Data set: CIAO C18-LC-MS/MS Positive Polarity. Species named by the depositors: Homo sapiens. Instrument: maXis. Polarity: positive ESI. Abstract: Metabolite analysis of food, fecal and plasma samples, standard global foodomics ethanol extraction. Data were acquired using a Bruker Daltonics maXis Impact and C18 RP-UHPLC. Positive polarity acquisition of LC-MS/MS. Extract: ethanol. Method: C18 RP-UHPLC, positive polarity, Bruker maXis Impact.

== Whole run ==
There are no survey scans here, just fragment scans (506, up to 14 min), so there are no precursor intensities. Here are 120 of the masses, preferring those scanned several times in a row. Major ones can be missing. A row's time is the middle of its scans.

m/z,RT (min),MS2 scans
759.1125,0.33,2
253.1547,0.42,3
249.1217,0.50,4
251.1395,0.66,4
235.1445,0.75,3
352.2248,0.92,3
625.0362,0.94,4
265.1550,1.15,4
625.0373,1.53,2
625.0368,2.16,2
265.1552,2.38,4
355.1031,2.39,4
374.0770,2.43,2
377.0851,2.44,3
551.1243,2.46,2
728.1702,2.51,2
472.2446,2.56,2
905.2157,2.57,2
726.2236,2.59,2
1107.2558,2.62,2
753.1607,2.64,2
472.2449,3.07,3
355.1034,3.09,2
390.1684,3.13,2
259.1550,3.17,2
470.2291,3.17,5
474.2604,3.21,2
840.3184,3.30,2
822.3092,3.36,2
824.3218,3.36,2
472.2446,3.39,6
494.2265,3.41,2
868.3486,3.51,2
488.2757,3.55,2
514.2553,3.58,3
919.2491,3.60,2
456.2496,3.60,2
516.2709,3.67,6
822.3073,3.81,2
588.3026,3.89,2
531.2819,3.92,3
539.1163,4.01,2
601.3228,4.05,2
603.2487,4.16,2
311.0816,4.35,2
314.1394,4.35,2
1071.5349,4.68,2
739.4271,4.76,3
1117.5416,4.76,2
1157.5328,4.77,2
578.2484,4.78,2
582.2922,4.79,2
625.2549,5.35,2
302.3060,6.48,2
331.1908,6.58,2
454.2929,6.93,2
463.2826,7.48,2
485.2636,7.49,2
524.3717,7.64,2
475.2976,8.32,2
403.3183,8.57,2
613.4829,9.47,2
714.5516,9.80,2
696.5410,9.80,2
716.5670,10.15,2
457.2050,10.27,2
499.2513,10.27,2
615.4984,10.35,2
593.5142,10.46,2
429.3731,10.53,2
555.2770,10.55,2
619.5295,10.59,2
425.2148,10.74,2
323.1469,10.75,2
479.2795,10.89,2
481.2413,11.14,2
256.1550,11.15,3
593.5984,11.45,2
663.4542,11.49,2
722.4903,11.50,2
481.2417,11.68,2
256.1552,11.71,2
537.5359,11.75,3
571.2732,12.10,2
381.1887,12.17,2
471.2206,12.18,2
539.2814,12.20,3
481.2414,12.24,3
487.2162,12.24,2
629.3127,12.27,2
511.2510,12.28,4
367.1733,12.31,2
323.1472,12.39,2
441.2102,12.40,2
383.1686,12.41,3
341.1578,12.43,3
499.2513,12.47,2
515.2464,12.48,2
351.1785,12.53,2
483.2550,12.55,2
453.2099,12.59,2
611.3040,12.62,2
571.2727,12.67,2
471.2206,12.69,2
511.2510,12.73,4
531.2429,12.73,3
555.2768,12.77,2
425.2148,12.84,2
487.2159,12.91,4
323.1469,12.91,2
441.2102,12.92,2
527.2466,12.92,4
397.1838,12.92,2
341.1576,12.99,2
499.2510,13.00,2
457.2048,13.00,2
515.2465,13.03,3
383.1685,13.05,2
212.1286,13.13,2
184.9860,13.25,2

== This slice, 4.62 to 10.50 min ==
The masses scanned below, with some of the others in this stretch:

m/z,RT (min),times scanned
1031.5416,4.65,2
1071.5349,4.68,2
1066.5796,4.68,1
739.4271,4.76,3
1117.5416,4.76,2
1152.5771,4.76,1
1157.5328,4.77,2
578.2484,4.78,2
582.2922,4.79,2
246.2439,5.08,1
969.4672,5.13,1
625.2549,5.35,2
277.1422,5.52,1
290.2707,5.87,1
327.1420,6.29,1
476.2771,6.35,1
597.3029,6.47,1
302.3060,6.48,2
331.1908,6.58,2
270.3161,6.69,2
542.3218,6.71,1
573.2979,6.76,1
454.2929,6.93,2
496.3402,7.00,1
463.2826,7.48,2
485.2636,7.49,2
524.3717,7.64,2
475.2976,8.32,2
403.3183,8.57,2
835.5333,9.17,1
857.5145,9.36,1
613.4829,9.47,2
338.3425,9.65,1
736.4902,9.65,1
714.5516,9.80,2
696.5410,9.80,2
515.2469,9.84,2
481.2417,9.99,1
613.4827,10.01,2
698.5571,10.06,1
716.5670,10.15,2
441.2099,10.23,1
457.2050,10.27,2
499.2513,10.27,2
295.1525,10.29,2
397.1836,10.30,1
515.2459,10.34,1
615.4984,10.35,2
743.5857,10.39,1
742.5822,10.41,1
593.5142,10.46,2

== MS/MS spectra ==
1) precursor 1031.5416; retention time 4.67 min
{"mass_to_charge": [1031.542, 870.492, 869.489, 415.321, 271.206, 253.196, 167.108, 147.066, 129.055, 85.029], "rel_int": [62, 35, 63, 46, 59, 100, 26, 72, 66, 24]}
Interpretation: Composition C51H83O21+; not identified further.
Fragment ions:
- 1031.542: C51H83O21+ precursor
- 869.489: C45H73O16+
- 415.321: C27H43O3+
- 271.206: C19H27O+
- 253.196: C19H25+
- 167.108: C10H15O2+
- 147.066: C6H11O4+
- 129.055: C6H9O3+
- 85.029: C4H5O2+

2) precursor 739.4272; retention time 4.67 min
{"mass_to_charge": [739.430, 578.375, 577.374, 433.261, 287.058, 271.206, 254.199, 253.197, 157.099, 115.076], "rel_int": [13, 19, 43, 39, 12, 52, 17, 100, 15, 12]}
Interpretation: Tentatively CC(CCC1(O)OC2CC3C4CC=C5CC(OC6OC(CO)C(O)C(O)C6O)CCC5(C)C4CCC3(C)C2C1C)COC1OC(CO)C(O)C(O)C1O or a related isomer (C39H64O14, [M+H-H2O]+).
Candidates, with the chance of each:
- 0.12 CC(CCC1(O)OC2CC3C4CC=C5CC(OC6OC(CO)C(O)C(O)C6O)CCC5(C)C4CCC3(C)C2C1C)COC1OC(CO)C(O)C(O)C1O as [M+H-H2O]+
- 0.12 Funkioside C, CC1CCC2(OC1)OC1CC3C4CC=C5CC(OC6OC(CO)C(OC7OC(CO)C(O)C(O)C7O)C(O)C6O)CCC5(C)C4CCC3(C)C1C2C as [M+H]+
- 0.07 Melongoside F, CC1CCC2(OC1)OC1CC3C4CC=C5CC(OC6OC(CO)C(O)C(O)C6OC6OC(CO)C(O)C(O)C6O)CCC5(C)C4CCC3(C)C1C2C as [M+H]+
- 0.04 CC1CCC2(OC1)OC1CC3C4CC=C5CC(OC6OC(CO)C(O)C(OC7OC(CO)C(O)C(O)C7O)C6O)CCC5(C)C4CCC3(C)C1C2C as [M+H]+
- 0.65 other
Fragment ions:
- 739.430: C39H63O13+ precursor
- 577.374: C33H53O8+
- 433.261: C25H37O6+
- 271.206: C19H27O+
- 253.197: C19H25+
- 115.076: C6H11O2+

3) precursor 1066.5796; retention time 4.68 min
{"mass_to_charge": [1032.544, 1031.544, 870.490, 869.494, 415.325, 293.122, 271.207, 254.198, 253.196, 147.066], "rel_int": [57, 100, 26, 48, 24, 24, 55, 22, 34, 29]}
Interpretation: Composition C51H88NO22+; not identified further.
Fragment ions:
- 1032.544: C50H82NO21+
- 1031.544: C51H83O21+ loss of H2O + NH3
- 293.122: C22H15N+•
- 271.207: C19H27O+
- 253.196: C19H25+
- 147.066: C6H11O4+

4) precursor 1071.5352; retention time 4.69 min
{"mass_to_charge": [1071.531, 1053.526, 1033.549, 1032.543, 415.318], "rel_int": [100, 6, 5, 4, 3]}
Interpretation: Likely Protodioscin, CC(CCC1(O)OC2CC3C4CC=C5CC(OC6OC(CO)C(OC7OC(C)C(O)C(O)C7O)C(O)C6OC6OC(C)C(O)C(O)C6O)CCC5(C)C4CCC3(C)C2C1C)COC1OC(CO)C(O)C(O)C1O or a close isomer (C51H84O22, [M+Na]+).
Candidates for C51H84O22 [M+Na]+, with the chance of each:
- 0.44 Protodioscin, CC(CCC1(O)OC2CC3C4CC=C5CC(OC6OC(CO)C(OC7OC(C)C(O)C(O)C7O)C(O)C6OC6OC(C)C(O)C(O)C6O)CCC5(C)C4CCC3(C)C2C1C)COC1OC(CO)C(O)C(O)C1O
- 0.08 CC(CCC1(O)OC2CC3C4CC=C5CC(OC6OC(CO)C(O)C(OC7OC(C)C(O)C(O)C7O)C6OC6OC(C)C(O)C(O)C6O)CCC5(C)C4CCC3(C)C2C1C)COC1OC(CO)C(O)C(O)C1O
- 0.48 other
Fragment ions:
- 1071.531: C51H84NaO22+ precursor
- 1053.526: C51H82NaO21+ loss of H2O
- 415.318: C25H44NaO3+

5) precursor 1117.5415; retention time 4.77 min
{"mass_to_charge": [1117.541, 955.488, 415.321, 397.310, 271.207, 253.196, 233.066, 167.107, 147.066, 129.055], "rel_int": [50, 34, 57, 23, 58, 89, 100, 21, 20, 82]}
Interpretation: Level 3: related to the [M+H]+ ion of Pseudoprotodioscin, CC1=C(CCC(C)COC2OC(CO)C(O)C(O)C2O)OC2CC3C4CC=C5CC(OC6OC(CO)C(OC7OC(C)C(O)C(O)C7O)C(O)C6OC6OC(C)C(O)C(O)C6O)CCC5(C)C4CCC3(C)C12, with +C3H2O3 (+86.0004 Da). Ion C54H85O24+, neutral C54H84O24. The formula is firmer than the structure.
Fragment ions:
- 1117.541: C54H85O24+ precursor
- 415.321: C27H43O3+
- 397.310: C27H41O2+
- 271.207: C19H27O+
- 253.196: C19H25+
- 233.066: C9H13O7+
- 167.107: C10H15O2+
- 147.066: C6H11O4+
- 129.055: C6H9O3+

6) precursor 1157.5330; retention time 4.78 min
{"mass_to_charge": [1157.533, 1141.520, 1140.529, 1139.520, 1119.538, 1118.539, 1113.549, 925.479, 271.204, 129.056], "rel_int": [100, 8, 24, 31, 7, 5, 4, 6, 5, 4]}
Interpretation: Best ion formula, uncertain: C54H86NaO25+. Another ion of the same compound would help confirm this.

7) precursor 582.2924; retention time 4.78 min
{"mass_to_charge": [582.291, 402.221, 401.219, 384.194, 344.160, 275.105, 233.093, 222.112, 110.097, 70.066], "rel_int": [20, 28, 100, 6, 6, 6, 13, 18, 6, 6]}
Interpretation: By mass alone: 110.097 C7H12N+, 70.066 C4H8N+. No formula scored well. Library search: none.

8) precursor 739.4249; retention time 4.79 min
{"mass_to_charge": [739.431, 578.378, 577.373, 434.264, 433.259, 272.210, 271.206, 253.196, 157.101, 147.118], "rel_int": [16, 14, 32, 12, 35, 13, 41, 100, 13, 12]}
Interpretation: Neutral losses: C6H10O5 to 577.373. By mass alone: 147.118 C11H15+. No formula scored well. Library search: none.

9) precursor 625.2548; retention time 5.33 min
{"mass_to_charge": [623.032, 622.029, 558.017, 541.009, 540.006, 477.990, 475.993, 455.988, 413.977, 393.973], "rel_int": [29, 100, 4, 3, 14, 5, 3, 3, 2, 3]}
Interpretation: Best ion formula, uncertain: C36H37N2O8+. Some main peaks are unassigned, so the spectrum may be mixed.

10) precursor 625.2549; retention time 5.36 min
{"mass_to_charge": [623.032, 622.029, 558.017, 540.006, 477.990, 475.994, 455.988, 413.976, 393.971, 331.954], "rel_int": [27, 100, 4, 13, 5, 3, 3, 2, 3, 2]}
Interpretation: Best ion formula, uncertain: C36H37N2O8+. Some main peaks are unassigned, so the spectrum may be mixed.

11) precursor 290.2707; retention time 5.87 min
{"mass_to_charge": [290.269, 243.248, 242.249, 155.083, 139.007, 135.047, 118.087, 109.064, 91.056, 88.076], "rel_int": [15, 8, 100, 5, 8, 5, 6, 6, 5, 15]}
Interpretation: Ion C16H36NO3+, likely [M+H]+ of C16H35NO3; structure open.
Candidates for C16H35NO3 [M+H]+, with the chance of each:
- 0.46 N,N-bis(2-hydroxyethyl)dodecan-1-amine oxide, CCCCCCCCCCCC[N+]([O-])(CCO)CCO
- 0.54 other
Fragment ions:
- 290.269: C16H36NO3+ precursor
- 242.249: C15H32NO+ loss of CH4O2
- 118.087: C5H12NO2+
- 109.064: C7H9O+
- 88.076: C4H10NO+

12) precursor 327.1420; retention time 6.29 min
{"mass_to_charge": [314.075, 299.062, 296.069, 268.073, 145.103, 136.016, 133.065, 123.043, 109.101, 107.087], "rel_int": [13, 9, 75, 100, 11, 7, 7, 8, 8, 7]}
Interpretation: Best ion formula, uncertain: C14H24NaO7+. This spectrum alone may not be enough to confirm it. Some main peaks are unassigned, so the spectrum may be mixed.

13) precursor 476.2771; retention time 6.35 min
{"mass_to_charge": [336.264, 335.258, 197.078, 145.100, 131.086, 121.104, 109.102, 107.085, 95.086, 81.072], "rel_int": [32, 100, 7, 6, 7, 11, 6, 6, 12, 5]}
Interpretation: lysophosphatidylethanolamine; LPE 18:3; C23H42NO7P; [M+H]+. The chain is known only by its carbons and double bonds.
Fragment ions:
- 335.258: C21H35O3+
- 131.086: C10H11+
- 109.102: C8H13+
- 107.085: C8H11+
- 95.086: C7H11+

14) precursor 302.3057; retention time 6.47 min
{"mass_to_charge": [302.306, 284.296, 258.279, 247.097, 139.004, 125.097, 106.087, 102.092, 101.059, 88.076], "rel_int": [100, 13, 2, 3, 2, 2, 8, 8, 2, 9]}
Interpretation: Composition C18H40NO2+; not identified further.
Fragment ions:
- 302.306: C18H40NO2+ precursor
- 284.296: C18H38NO+ loss of H2O
- 258.279: C16H36NO+ loss of C2H4O
- 125.097: C8H13O+

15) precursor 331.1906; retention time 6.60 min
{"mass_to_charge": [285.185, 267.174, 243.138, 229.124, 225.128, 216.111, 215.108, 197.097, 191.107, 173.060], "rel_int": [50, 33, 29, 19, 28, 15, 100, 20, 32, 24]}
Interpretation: carnosol, C20H26O4, [M+H]+, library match (level 2). SMILES c1(O)c(C(C)C)cc2c(c1O)C13CCCC(C)(C)C1CC2OC3=O.
Fragment ions:
- 285.185: C19H25O2+ loss of CH2O2
- 267.174: C19H23O+ loss of CH2O2 + H2O
- 243.138: C16H19O2+ loss of C4H8O2
- 229.124: C15H17O2+
- 225.128: C16H17O+
- 215.108: C14H15O2+
- 197.097: C14H13O+
- 191.107: C12H15O2+
- 173.060: C11H9O2+

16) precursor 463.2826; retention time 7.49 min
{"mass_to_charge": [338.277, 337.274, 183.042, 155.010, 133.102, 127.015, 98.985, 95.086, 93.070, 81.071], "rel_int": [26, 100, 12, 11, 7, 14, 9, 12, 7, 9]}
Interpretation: Tentatively CCCCCC=CCC=CCCCCCCCC(=O)OCC(O)COP(=O)(O)OCC or a related isomer (C23H43O7P, [M+H]+).
Candidates for C23H43O7P [M+H]+, with the chance of each:
- 0.41 CCCCCC=CCC=CCCCCCCCC(=O)OCC(O)COP(=O)(O)OCC
- 0.05 CCCCCC=CCC=CCCCCCCCC(=O)OC(CO)COP(=O)(O)OCC (in silico)
- 0.54 other
Fragment ions:
- 337.274: C21H37O3+
- 183.042: C5H12O5P+
- 155.010: C3H8O5P+
- 133.102: C10H13+
- 127.015: C2H8O4P+
- 98.985: H4O4P+
- 95.086: C7H11+
- 93.070: C7H9+

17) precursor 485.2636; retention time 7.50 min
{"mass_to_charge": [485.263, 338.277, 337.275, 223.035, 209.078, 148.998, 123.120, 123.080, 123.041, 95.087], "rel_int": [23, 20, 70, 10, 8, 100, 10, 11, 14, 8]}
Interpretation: Comes out with scan 16, and the two masses fit one molecule, C23H43O7P, as [M+H]+ there and [M+Na]+ here. Tentatively CCCCCC=CCC=CCCCCCCCC(=O)OCC(O)COP(=O)(O)OCC or a related isomer (C23H43O7P, [M+Na]+). Class: Glycerophospholipids.
Candidates for C23H43O7P [M+Na]+, with the chance of each:
- 0.35 CCCCCC=CCC=CCCCCCCCC(=O)OCC(O)COP(=O)(O)OCC
- 0.07 CCCCCC=CCC=CCCCCCCCC(=O)OCC(O)COP(=O)(OC)OC (in silico)
- 0.58 other
Fragment ions:
- 485.263: C23H43NaO7P+ precursor
- 223.035: C5H13NaO6P+
- 148.998: C2H7NaO4P+
- 95.087: C7H11+

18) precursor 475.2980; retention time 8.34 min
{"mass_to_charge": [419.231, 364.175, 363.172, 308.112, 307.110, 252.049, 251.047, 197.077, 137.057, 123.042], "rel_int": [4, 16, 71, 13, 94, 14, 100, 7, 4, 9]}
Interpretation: Ion C28H44O4P+, likely [M+H]+ of C28H43O4P; structure open. Class: Organic phosphoric acids and derivatives.
Fragment ions:
- 363.172: C20H28O4P+
- 307.110: C16H20O4P+
- 251.047: C12H12O4P+

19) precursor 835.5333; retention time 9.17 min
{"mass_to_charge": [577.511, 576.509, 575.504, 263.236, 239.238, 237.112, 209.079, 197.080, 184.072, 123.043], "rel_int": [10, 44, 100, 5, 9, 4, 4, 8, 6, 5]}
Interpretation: A weak lead: PI 34:2, C43H79O13P, [M+H]+.
Fragment ions:
- 575.504: C37H67O4+
- 239.238: C16H31O+

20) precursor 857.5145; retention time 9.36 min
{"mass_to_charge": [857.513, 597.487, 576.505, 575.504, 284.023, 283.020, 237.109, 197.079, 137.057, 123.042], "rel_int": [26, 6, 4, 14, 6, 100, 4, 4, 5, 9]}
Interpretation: Ion C43H79NaO13P+, likely [M+Na]+ of C43H79O13P; structure open. Class: Glycerophospholipids. This scan alone may not settle the call.
Fragment ions:
- 857.513: C43H79NaO13P+ precursor
- 283.020: C6H13NaO9P+
- 197.079: C8H14NaO4+

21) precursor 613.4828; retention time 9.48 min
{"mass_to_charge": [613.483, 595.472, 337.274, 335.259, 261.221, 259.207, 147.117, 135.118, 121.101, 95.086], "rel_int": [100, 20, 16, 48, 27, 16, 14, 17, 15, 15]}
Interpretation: Ion C39H65O5+, likely [M+H]+ of C39H64O5; structure open. Class: Glycerolipids.
Fragment ions:
- 613.483: C39H65O5+ precursor
- 595.472: C39H63O4+ loss of H2O
- 337.274: C21H37O3+
- 335.259: C21H35O3+
- 261.221: C18H29O+
- 259.207: C18H27O+
- 147.117: C11H15+
- 135.118: C10H15+
- 121.101: C9H13+
- 95.086: C7H11+

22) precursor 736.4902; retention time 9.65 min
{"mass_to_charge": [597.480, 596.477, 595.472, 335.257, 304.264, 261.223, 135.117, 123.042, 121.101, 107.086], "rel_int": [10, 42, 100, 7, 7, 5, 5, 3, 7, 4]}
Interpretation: [M+H]+ of PE 36:6, C41H70NO8P (rule-based lipid annotation).
Fragment ions:
- 335.257: C21H35O3+
- 304.264: C20H34NO+
- 261.223: C18H29O+
- 135.117: C10H15+
- 121.101: C9H13+
- 107.086: C8H11+

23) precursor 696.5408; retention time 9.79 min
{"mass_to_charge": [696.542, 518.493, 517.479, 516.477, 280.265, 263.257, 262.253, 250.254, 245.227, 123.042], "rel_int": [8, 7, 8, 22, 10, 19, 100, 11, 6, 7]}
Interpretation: Ion C40H74NO8+, likely [M+H]+ of C40H73NO8; structure open.
Fragment ions:
- 696.542: C40H74NO8+ precursor
- 518.493: C34H64NO2+
- 280.265: C18H34NO+
- 262.253: C18H32N+
- 250.254: C17H32N+
- 245.227: C18H29+

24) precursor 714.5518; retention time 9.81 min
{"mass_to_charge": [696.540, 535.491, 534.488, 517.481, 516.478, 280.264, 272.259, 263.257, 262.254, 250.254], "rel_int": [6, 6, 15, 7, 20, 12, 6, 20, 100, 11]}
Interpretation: A weak lead: HexCer 34:2;O3, C40H75NO9, [M+H]+.
Fragment ions:
- 696.540: C40H74NO8+ loss of H2O
- 534.488: C34H64NO3+
- 516.478: C34H62NO2+
- 280.264: C18H34NO+
- 272.259: C16H34NO2+
- 262.254: C18H32N+
- 250.254: C17H32N+

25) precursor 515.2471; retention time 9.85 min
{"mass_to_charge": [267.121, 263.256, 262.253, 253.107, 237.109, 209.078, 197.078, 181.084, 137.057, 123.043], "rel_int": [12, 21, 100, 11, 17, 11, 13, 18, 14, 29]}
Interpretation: Best ion formula, uncertain: C21H35N6O9+. This spectrum alone may not be enough to confirm it.
Fragment ions:
- 262.253: C18H32N+
- 197.078: C5H13N2O6+
- 181.084: C6H9N6O+

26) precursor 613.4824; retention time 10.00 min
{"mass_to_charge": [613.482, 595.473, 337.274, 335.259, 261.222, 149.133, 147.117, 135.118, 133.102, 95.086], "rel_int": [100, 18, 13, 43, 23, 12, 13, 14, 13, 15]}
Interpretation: Ion C39H65O5+, likely [M+H]+ of C39H64O5; structure open.
Fragment ions:
- 613.482: C39H65O5+ precursor
- 595.473: C39H63O4+ loss of H2O
- 337.274: C21H37O3+
- 335.259: C21H35O3+
- 261.222: C18H29O+
- 149.133: C11H17+
- 147.117: C11H15+
- 135.118: C10H15+
- 133.102: C10H13+
- 95.086: C7H11+

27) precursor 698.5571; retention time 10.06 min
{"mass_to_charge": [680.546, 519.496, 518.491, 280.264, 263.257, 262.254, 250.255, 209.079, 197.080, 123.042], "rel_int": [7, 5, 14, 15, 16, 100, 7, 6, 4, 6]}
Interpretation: Ion C40H76NO8+, likely [M+H]+ of C40H75NO8; structure open. Class: Sphingolipids.
Fragment ions:
- 680.546: C40H74NO7+ loss of H2O
- 280.264: C18H34NO+
- 262.254: C18H32N+
- 250.255: C17H32N+

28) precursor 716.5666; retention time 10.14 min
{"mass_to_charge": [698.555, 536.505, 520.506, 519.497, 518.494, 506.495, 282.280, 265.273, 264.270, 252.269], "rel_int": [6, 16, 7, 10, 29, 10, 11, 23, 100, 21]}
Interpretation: Ion C40H78NO9+, likely [M+H]+ of C40H77NO9; structure open. Class: Sphingolipids.
Fragment ions:
- 698.555: C40H76NO8+ loss of H2O
- 536.505: C34H66NO3+
- 518.494: C34H64NO2+
- 506.495: C33H64NO2+
- 282.280: C18H36NO+
- 264.270: C18H34N+
- 252.269: C17H34N+

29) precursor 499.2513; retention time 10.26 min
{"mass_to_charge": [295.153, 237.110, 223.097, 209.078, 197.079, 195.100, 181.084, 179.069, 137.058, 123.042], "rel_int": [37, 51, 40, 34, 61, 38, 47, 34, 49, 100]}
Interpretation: Ranked ion formulas (unconfirmed): C23H40NaO10+, score 0.13. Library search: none.

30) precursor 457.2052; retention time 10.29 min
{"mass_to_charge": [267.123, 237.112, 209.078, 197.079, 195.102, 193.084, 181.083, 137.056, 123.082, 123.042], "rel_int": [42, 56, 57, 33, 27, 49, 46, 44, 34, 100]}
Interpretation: Ion C20H34NaO10+, likely [M+Na]+ of C20H34O10; structure open. This scan alone may not settle the call.
Fragment ions:
- 197.079: C8H14NaO4+
- 195.102: C11H15O3+
- 193.084: C9H14NaO3+
- 181.083: C8H14NaO3+
- 123.082: C8H11O+

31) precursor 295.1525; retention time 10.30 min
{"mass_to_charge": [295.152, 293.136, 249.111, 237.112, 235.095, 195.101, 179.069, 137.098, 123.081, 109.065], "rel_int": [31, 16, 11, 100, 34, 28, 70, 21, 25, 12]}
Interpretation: Best ion formula, uncertain: C14H24NaO5+. This scan alone may not settle the call.
Candidates for C14H24O5 [M+Na]+, with the chance of each:
- 0.10 1,2-bis[(4S)-2,2-dimethyl-1,3-dioxolan-4-yl]but-3-en-2-ol, C=CC(O)(CC1COC(C)(C)O1)C1COC(C)(C)O1
- 0.90 other
Fragment ions:
- 295.152: C14H24NaO5+ precursor
- 249.111: C12H18NaO4+ loss of C2H6O
- 235.095: C11H16NaO4+ loss of C3H8O
- 195.101: C9H16NaO3+
- 179.069: C8H12NaO3+
- 123.081: C8H11O+
- 109.065: C7H9O+

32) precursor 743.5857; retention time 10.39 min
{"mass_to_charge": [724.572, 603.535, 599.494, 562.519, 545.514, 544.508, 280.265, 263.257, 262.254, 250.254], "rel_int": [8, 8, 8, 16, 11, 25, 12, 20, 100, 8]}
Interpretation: Likely the lipid HexCer 36:2;O3 (C42H79NO9, [M+H]+). What was isolated is the M+1 isotope of that ion.

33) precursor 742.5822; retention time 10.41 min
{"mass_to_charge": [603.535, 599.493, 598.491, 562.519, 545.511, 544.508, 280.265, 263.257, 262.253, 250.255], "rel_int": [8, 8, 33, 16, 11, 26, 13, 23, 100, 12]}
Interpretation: Ion C42H80NO9+, likely [M+H]+ of C42H79NO9; structure open.
Fragment ions:
- 603.535: C39H71O4+
- 562.519: C36H68NO3+
- 280.265: C18H34NO+
- 262.253: C18H32N+
- 250.255: C17H32N+

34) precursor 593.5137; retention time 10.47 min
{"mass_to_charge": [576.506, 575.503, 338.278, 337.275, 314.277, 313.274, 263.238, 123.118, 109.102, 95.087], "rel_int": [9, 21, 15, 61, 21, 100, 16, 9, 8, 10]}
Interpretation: Ion C37H69O5+, likely [M+H]+ of C37H68O5; structure open.
Fragment ions:
- 575.503: C37H67O4+ loss of H2O
- 337.275: C21H37O3+
- 313.274: C19H37O3+
- 263.238: C18H31O+
- 123.118: C9H15+
- 109.102: C8H13+
- 95.087: C7H11+

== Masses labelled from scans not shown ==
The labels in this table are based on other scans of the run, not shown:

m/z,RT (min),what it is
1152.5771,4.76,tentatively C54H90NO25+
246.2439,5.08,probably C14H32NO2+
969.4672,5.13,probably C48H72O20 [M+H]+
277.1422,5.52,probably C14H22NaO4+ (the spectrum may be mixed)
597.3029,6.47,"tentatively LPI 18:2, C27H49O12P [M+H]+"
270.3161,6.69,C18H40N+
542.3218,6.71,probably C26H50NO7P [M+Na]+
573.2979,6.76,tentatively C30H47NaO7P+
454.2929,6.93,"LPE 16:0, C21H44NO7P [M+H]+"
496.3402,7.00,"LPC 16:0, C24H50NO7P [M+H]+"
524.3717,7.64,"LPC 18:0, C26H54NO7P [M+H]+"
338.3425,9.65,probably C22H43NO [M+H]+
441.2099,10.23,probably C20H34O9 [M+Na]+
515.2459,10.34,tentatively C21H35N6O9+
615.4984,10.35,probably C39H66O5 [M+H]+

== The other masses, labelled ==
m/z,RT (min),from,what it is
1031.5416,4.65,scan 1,C51H83O21+
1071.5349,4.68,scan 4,"likely Protodioscin or an isomer, C51H84O22 [M+Na]+"
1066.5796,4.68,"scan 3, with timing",probably [M+NH4]+ of the molecule that gives 1071.5349 (likely Protodioscin or an isomer)
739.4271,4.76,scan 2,"tentatively CC(CCC1(O)OC2CC3C4CC=C5CC(OC6OC(CO)C(O)C(O)C6O)CCC5(C)C4CCC3(C)C2C1C)COC1OC(CO)C(O)C(O)C1O or an isomer, C39H64O14 [M+H-H2O]+"
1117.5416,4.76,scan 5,probably C54H84O24 [M+H]+
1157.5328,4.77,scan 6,tentatively C54H86NaO25+
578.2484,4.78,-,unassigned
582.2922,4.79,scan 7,unassigned
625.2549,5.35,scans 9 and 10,tentatively C36H37N2O8+ (the spectrum may be mixed)
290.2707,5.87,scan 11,probably C16H35NO3 [M+H]+
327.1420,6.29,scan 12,tentatively C14H24NaO7+ (the spectrum may be mixed)
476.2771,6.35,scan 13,"LPE 18:3, C23H42NO7P [M+H]+"
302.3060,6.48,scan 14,C18H40NO2+
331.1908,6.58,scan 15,"putatively carnosol, C20H26O4 [M+H]+"
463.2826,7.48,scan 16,"tentatively CCCCCC=CCC=CCCCCCCCC(=O)OCC(O)COP(=O)(O)OCC or an isomer, C23H43O7P [M+H]+"
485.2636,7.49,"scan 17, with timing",probably [M+Na]+ of the molecule that gives 463.2826 (tentatively CCCCCC=CCC=CCCCCCCCC(=O)OCC(O)COP(=O)(O)OCC or an isomer)
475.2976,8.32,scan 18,probably C28H43O4P [M+H]+
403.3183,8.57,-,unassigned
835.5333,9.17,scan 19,"tentatively PI 34:2, C43H79O13P [M+H]+"
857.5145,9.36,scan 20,probably C43H79O13P [M+Na]+
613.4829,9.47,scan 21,probably C39H64O5 [M+H]+
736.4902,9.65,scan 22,"PE 36:6, C41H70NO8P [M+H]+"
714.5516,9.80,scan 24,"tentatively HexCer 34:2;O3, C40H75NO9 [M+H]+"
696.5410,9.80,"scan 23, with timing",probably [M+H-H2O]+ of the molecule that gives 714.5516 (tentatively HexCer 34:2;O3)
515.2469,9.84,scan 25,tentatively C21H35N6O9+
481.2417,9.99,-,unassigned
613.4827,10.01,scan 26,probably C39H64O5 [M+H]+
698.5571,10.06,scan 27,probably C40H75NO8 [M+H]+
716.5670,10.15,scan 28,probably C40H77NO9 [M+H]+
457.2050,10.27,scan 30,probably C20H34O10 [M+Na]+
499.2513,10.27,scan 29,unassigned
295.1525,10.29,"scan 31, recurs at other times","tentatively C14H24NaO5+ (perhaps background, or a peak's tail)"
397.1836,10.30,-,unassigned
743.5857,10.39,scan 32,perhaps an isotope peak of C42H80NO9+
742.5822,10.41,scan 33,probably C42H79NO9 [M+H]+
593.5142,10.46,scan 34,probably C37H68O5 [M+H]+

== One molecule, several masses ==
- At 4.68 min, 2 masses probably come from one molecule, likely Protodioscin or an isomer (C51H84O22): 1071.5349 [M+Na]+ and 1066.5796 [M+NH4]+.
- At 7.48 min, 2 masses probably come from one molecule, tentatively CCCCCC=CCC=CCCCCCCCC(=O)OCC(O)COP(=O)(O)OCC or an isomer (C23H43O7P): 463.2826 [M+H]+ and 485.2636 [M+Na]+.
- At 9.80 min, 2 masses probably come from one molecule, tentatively HexCer 34:2;O3 (C40H75NO9): 714.5516 [M+H]+ and 696.5410 [M+H-H2O]+.